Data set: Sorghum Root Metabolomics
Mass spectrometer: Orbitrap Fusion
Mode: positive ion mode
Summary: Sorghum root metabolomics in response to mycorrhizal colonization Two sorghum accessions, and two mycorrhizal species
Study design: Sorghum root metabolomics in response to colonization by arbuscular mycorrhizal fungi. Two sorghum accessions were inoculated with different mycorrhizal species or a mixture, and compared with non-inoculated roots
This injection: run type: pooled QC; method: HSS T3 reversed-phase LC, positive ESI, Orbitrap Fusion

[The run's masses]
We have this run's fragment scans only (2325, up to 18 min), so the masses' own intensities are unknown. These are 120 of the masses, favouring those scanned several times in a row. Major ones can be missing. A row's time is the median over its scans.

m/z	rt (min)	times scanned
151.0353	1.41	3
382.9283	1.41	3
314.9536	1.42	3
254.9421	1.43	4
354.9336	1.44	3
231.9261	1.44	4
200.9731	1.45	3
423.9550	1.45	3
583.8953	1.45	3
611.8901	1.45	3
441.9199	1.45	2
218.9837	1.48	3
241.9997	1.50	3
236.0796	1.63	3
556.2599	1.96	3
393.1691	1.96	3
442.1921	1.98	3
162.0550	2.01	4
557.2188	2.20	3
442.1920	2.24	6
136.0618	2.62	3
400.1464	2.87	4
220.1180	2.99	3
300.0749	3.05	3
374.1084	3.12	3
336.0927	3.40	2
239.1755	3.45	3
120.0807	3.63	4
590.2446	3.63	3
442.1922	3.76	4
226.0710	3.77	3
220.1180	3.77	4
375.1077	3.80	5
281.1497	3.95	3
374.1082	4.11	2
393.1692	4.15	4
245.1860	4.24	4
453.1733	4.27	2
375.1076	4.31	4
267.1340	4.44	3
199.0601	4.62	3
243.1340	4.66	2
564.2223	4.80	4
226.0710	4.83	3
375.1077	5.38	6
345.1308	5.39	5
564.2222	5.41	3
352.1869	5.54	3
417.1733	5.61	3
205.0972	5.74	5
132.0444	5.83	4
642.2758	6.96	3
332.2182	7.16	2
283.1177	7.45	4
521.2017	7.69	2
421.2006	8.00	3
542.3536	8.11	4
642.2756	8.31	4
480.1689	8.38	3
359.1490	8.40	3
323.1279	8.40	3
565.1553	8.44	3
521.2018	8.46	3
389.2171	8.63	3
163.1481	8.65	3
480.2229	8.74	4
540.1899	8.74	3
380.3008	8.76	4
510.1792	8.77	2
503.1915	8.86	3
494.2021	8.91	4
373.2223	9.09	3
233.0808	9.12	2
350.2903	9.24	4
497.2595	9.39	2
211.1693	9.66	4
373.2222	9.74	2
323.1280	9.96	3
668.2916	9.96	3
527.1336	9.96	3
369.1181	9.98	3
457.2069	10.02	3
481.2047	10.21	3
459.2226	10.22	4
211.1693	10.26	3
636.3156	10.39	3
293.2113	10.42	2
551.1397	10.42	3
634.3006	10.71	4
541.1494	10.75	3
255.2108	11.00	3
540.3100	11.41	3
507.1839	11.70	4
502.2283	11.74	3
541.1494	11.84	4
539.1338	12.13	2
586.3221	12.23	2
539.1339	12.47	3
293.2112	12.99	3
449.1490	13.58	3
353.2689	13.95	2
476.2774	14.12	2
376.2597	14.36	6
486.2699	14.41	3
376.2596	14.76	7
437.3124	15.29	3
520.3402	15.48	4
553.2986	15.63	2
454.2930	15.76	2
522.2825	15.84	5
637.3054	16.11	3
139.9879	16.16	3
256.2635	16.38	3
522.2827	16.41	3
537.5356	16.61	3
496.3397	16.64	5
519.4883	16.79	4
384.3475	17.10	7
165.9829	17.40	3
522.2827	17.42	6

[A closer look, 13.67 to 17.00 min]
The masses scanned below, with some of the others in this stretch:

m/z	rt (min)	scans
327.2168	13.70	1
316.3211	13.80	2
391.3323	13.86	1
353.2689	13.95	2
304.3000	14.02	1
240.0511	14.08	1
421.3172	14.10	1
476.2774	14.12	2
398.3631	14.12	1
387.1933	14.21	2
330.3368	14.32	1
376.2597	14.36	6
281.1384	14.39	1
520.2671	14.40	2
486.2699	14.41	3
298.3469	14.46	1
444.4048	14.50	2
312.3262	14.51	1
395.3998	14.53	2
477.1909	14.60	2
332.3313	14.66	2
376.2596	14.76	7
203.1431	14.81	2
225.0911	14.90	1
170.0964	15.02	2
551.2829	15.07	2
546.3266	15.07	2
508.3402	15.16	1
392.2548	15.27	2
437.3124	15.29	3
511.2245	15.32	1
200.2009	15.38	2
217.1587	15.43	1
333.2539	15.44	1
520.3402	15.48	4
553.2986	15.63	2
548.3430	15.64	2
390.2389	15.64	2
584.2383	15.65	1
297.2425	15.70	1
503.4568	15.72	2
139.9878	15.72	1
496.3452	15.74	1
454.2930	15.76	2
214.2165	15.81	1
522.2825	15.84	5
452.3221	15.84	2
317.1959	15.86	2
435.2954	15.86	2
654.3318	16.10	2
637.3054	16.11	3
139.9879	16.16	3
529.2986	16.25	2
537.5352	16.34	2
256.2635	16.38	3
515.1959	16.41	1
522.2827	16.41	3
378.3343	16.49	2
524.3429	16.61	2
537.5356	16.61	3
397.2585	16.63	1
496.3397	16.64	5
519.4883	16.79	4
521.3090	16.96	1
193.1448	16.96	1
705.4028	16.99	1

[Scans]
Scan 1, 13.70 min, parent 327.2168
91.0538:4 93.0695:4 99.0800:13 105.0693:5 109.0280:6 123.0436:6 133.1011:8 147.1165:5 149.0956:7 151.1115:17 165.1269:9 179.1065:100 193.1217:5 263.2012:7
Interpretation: The ion is C18H31O5+.
Fragment ions: 91.0538 = C7H7+ | 93.0695 = C7H9+ | 99.0800 = C6H11O+ | 105.0693 = C8H9+ | 109.0280 = C6H5O2+ | 123.0436 = C7H7O2+ | 133.1011 = C10H13+ (loss of C8H18O5) | 147.1165 = C11H15+ (loss of C7H16O5) | 149.0956 = C10H13O+ (loss of C8H18O4) | 151.1115 = C10H15O+ (loss of C8H16O4) | 165.1269 = C11H17O+ (loss of C7H14O4) | 179.1065 = C11H15O2+ (loss of C7H16O3) | 193.1217 = C12H17O2+ (loss of C6H14O3)

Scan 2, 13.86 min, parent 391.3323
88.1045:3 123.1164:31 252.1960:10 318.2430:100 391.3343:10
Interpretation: Ion formula probably C24H43N2O2+.

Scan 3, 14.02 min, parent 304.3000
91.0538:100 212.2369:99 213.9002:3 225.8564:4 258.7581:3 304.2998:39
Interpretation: The ion is C21H38N+. Likely class: Benzene and substituted derivatives.
Fragment ions: 91.0538 = C7H7+ | 212.2369 = C14H30N+ (loss of C7H8) | 304.2998 = precursor

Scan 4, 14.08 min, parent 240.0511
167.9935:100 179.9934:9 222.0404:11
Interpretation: Likely formula C11H13NOS2 ([M+H]+, ion C11H14NOS2+).
Fragment ions: 167.9935 = C7H6NS2+ (loss of C4H8O) | 179.9934 = C8H6NS2+ (loss of C3H8O) | 222.0404 = C11H12NS2+ (loss of H2O)

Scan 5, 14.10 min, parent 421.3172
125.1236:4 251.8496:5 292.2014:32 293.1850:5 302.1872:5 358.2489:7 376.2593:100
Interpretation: Neutral losses: C2H7N to 376.2593. Formula candidates: C23H41N4O3+ 0.65. Top candidate: [M+H]+ of C23H40N4O3. If C23H41N4O3+: peaks explained: 376.2593 C21H34N3O3+, 293.1850 C16H25N2O3+, 292.2014 C16H26N3O2+.

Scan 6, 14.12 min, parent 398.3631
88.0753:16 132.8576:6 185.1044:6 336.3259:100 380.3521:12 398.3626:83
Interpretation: The ion is C24H48NO3+.
Ranked candidates for C24H47NO3 [M+H]+: CC(=CC(=O)N(CCO)CCO)CCCC(C)CCCC(C)CCCC(C)C, p=0.14 | not listed, p=0.86
Fragment ions: 88.0753 = C4H10NO+ | 336.3259 = C22H42NO+ (loss of C2H6O2) | 380.3521 = C24H46NO2+ (loss of H2O) | 398.3626 = precursor

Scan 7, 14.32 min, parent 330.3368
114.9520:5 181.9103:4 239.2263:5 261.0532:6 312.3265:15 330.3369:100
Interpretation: The ion is C20H44NO2+.

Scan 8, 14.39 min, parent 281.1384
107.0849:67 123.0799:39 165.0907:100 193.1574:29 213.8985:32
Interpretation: The ion is C15H21O5+.
Fragment ions: 107.0849 = C8H11+ (loss of C7H10O5) | 123.0799 = C8H11O+ (loss of C7H10O4) | 165.0907 = C10H13O2+ (loss of C5H8O3) | 193.1574 = C13H21O+ (loss of C2O4)

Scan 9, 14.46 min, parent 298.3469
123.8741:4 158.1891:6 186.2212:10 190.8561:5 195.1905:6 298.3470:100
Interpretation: The ion is C20H44N+. Likely class: Organonitrogen compounds.
Fragment ions: 158.1891 = C10H24N+ (loss of C10H20) | 186.2212 = C12H28N+ (loss of C8H16) | 298.3470 = precursor

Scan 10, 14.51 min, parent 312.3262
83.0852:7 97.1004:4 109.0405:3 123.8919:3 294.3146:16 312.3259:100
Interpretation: Likely formula C20H41NO ([M+H]+, ion C20H42NO+).
Fragment ions: 83.0852 = C6H11+ | 97.1004 = C7H13+ | 294.3146 = C20H40N+ (loss of H2O) | 312.3259 = precursor

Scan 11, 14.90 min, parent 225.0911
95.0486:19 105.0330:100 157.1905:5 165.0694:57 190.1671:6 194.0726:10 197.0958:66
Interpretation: The ion is C15H13O2+.
Ranked candidates for C15H14O3 [M+H-H2O]+: methyl 2-hydroxy-2,2-diphenylacetate, COC(=O)C(O)(c1ccccc1)c1ccccc1, p=0.12 | 2-hydroxy-2-methoxy-1,2-diphenylethanone, COC(O)(C(=O)c1ccccc1)c1ccccc1 (in silico), p=0.06 | not listed, p=0.82
Fragment ions: 95.0486 = C6H7O+ (loss of C9H6O) | 105.0330 = C7H5O+ (loss of C8H8O) | 165.0694 = C13H9+ (loss of C2H4O2) | 197.0958 = C14H13O+ (loss of CO)

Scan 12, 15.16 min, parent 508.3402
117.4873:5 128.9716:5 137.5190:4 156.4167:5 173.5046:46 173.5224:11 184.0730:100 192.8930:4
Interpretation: Likely the lipid LPC 17:1 (C25H50NO7P, [M+H]+).
Fragment ions: 184.0730 = C5H15NO4P+

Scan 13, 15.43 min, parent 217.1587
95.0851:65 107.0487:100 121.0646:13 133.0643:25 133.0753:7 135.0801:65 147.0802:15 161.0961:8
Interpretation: The ion is C15H21O+.
Fragment ions: 95.0851 = C7H11+ (loss of C8H10O) | 107.0487 = C7H7O+ (loss of C8H14) | 121.0646 = C8H9O+ (loss of C7H12) | 133.0643 = C9H9O+ (loss of C6H12) | 135.0801 = C9H11O+ (loss of C6H10) | 147.0802 = C10H11O+ (loss of C5H10) | 161.0961 = C11H13O+ (loss of C4H8)

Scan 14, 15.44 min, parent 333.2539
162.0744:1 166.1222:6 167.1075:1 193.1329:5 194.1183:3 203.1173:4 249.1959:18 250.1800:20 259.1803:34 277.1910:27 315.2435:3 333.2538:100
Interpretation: Likely formula C20H32N2O2 ([M+H]+, ion C20H33N2O2+). Likely class: Benzene and substituted derivatives.
Ranked candidates for C20H32N2O2 [M+H]+: CC(C)(C)C(=O)Nc1cc(NC(=O)C(C)(C)C)cc(C(C)(C)C)c1 (in silico), p=0.20 | not listed, p=0.80
Fragment ions: 166.1222 = C10H16NO+ (loss of C10H17NO) | 193.1329 = C11H17N2O+ (loss of C9H16O) | 203.1173 = C12H15N2O+ (loss of C8H18O) | 249.1959 = C15H25N2O+ (loss of C5H8O) | 250.1800 = C15H24NO2+ (loss of C5H9N) | 259.1803 = C16H23N2O+ (loss of C4H10O) | 277.1910 = C16H25N2O2+ (loss of C4H8) | 333.2538 = precursor

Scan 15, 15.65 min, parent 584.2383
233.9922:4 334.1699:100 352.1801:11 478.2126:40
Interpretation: Ion formula probably C26H44KNO9P+. This ion alone may not settle the call.

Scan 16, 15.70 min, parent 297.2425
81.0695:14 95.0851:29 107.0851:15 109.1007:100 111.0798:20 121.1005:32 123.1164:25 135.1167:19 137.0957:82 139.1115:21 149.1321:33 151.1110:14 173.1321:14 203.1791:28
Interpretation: The ion is C18H33O3+.
Fragment ions: 81.0695 = C6H9+ | 95.0851 = C7H11+ | 107.0851 = C8H11+ (loss of C10H22O3) | 109.1007 = C8H13+ (loss of C10H20O3) | 111.0798 = C7H11O+ (loss of C11H22O2) | 121.1005 = C9H13+ (loss of C9H20O3) | 123.1164 = C9H15+ (loss of C9H18O3) | 135.1167 = C10H15+ (loss of C8H18O3) | 137.0957 = C9H13O+ (loss of C9H20O2) | 139.1115 = C9H15O+ (loss of C9H18O2) | 149.1321 = C11H17+ (loss of C7H16O3) | 151.1110 = C10H15O+ (loss of C8H18O2) | 203.1791 = C15H23+

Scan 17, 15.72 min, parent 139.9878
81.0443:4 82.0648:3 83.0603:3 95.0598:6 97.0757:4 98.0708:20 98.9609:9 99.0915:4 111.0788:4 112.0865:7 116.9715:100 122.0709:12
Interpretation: No confident match or formula.

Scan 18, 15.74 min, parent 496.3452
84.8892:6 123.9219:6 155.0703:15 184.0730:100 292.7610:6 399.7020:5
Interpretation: Small ions: 155.0703 C8H11O3+. Formula candidates: C28H50NO4S+ 0.41.

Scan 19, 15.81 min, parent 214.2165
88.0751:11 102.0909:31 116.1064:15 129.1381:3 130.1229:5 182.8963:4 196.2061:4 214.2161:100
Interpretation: Likely formula C13H27NO ([M+H]+, ion C13H28NO+). Likely class: Fatty Acyls.
Ranked candidates for C13H27NO [M+H]+: N-methyldodecanamide, CCCCCCCCCCCC(=O)NC, p=0.13 | Tridecanamide, CCCCCCCCCCCCC(N)=O, p=0.06 | not listed, p=0.81
Fragment ions: 88.0751 = C4H10NO+ (loss of C9H18) | 102.0909 = C5H12NO+ (loss of C8H16) | 116.1064 = C6H14NO+ (loss of C7H14) | 130.1229 = C7H16NO+ (loss of C6H12) | 196.2061 = C13H26N+ (loss of H2O) | 214.2161 = precursor

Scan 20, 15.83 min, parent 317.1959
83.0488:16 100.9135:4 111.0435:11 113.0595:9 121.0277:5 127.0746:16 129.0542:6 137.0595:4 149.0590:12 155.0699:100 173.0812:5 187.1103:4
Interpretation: Ion formula probably C16H29O6+.
Ranked candidates for C16H30O7 [M+H-H2O]+: 6-[2-[2-(2-butoxyethoxy)ethoxy]ethoxy]-6-oxohexanoic acid, CCCCOCCOCCOCCOC(=O)CCCCC(=O)O, p=0.18 | CCCCOCCOCCOC(=O)CCCCC(=O)OCCO (in silico), p=0.06 | not listed, p=0.76
Fragment ions: 83.0488 = C5H7O+ | 111.0435 = C6H7O2+ | 113.0595 = C6H9O2+ | 121.0277 = C7H5O2+ | 127.0746 = C7H11O2+ (loss of C9H18O4) | 129.0542 = C6H9O3+ (loss of C10H20O3) | 137.0595 = C8H9O2+ | 149.0590 = C9H9O2+ | 155.0699 = C8H11O3+ (loss of C8H18O3) | 173.0812 = C8H13O4+ (loss of C8H16O2) | 187.1103 = C13H15O+

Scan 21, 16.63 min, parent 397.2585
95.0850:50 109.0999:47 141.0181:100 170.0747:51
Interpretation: The ion is C22H37O6+. Likely class: Fatty Acyls.
Fragment ions: 95.0850 = C7H11+ | 109.0999 = C8H13+ | 141.0181 = C6H5O4+

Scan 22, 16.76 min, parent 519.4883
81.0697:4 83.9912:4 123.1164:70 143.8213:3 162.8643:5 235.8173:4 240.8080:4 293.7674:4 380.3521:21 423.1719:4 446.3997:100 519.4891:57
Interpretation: Likely formula C33H62N2O2 ([M+H]+, ion C33H63N2O2+).

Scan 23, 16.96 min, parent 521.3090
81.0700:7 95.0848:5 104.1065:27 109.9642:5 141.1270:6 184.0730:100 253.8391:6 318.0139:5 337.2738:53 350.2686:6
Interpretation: Small ions: 141.1270 C9H17O+, 104.1065 C5H14NO+, 95.0848 C7H11+, 81.0700 C6H9+.

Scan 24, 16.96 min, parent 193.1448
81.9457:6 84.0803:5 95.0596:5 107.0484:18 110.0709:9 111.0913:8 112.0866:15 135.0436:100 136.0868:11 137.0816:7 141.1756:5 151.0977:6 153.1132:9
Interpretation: Small ions: 153.1132 C7H13N4+, 151.0977 C7H11N4+, 137.0816 C6H9N4+, 136.0868 C7H10N3+, 112.0866 C5H10N3+, 111.0913 C6H11N2+, 110.0709 C5H8N3+, 95.0596 C5H7N2+, 84.0803 C5H10N+.

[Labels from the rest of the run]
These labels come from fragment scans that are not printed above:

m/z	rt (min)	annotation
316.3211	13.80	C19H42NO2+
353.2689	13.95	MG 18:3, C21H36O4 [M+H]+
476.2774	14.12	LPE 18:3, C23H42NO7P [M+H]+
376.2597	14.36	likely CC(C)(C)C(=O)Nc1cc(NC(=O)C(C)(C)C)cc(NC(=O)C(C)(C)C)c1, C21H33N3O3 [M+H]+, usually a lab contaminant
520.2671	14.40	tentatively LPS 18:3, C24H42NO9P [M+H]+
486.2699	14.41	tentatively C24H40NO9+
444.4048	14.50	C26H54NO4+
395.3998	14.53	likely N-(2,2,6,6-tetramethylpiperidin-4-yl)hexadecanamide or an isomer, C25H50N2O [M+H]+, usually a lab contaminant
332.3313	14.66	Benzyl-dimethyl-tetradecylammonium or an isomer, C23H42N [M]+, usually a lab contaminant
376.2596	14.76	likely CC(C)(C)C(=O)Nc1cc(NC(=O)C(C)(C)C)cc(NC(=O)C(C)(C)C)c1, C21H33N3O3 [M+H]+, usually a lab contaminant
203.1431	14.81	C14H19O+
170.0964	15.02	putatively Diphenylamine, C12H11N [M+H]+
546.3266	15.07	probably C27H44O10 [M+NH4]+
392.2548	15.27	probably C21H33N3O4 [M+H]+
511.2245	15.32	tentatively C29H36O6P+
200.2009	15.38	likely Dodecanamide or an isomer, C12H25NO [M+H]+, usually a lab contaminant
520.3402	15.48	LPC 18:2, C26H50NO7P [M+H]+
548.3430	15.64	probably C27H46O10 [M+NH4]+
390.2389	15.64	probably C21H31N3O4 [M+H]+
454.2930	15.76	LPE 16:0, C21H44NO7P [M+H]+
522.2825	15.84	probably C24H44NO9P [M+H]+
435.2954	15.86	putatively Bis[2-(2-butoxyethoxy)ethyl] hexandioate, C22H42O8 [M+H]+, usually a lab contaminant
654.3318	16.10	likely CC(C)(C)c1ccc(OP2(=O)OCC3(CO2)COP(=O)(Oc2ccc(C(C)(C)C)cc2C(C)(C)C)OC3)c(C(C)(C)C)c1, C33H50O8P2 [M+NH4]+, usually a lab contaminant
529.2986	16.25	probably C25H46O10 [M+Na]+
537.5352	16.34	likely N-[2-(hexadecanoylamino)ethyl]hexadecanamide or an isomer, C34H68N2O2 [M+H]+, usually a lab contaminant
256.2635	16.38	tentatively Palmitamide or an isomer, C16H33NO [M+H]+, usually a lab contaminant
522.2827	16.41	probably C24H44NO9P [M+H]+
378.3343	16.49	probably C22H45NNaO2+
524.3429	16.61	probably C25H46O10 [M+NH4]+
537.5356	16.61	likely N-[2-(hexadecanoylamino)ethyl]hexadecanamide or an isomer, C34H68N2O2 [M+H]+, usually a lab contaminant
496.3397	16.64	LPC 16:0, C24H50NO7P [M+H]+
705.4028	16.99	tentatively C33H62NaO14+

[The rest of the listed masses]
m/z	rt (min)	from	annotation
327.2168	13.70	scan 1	C18H31O5+
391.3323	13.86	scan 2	tentatively C24H43N2O2+
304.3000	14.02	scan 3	C21H38N+
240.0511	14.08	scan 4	probably C11H13NOS2 [M+H]+
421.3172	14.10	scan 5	unlabelled
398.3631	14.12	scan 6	C24H48NO3+
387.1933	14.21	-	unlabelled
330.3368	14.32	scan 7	probably C20H44NO2+
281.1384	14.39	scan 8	C15H21O5+
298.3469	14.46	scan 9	C20H44N+
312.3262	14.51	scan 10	probably C20H41NO [M+H]+
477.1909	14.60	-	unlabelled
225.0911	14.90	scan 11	C15H13O2+
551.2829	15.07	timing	probably [M+Na]+ of the molecule that gives 546.3266 (C27H44O10)
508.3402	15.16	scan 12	likely LPC 17:1, C25H50NO7P [M+H]+, often an added standard
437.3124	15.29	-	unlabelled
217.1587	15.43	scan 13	C15H21O+
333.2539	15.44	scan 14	probably C20H32N2O2 [M+H]+
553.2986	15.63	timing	probably [M+Na]+ of the molecule that gives 548.3430 (C27H46O10)
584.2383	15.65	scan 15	tentatively C26H44KNO9P+
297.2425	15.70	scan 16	C18H33O3+
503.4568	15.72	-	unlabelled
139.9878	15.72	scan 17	unlabelled
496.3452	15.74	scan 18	unlabelled
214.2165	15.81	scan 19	probably C13H27NO [M+H]+
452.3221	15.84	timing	probably [M+NH4]+ of the molecule that gives 435.2954 (putatively Bis[2-(2-butoxyethoxy)ethyl] hexandioate), usually a lab contaminant
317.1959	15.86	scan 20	tentatively C16H29O6+
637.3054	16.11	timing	probably [M+H]+ of the molecule that gives 654.3318 (C33H50O8P2), usually a lab contaminant
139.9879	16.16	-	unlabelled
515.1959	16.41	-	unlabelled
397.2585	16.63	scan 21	C22H37O6+
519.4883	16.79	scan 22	probably C33H62N2O2 [M+H]+
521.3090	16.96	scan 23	unlabelled
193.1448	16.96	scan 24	unlabelled

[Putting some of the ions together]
- At 15.07 min, 2 masses probably come from one molecule, C27H44O10: 546.3266 [M+NH4]+ and 551.2829 [M+Na]+.
- At 15.64 min, 2 masses probably come from one molecule, C27H46O10: 548.3430 [M+NH4]+ and 553.2986 [M+Na]+.
- At 15.86 min, 2 masses probably come from one molecule, putatively Bis[2-(2-butoxyethoxy)ethyl] hexandioate (C22H42O8), usually a lab contaminant: 435.2954 [M+H]+ and 452.3221 [M+NH4]+.
- At 16.10 min, 2 masses probably come from one molecule, likely CC(C)(C)c1ccc(OP2(=O)OCC3(CO2)COP(=O)(Oc2ccc(C(C)(C)C)cc2C(C)(C)C)OC3)c(C(C)(C)C)c1 (C33H50O8P2), usually a lab contaminant: 654.3318 [M+NH4]+ and 637.3054 [M+H]+.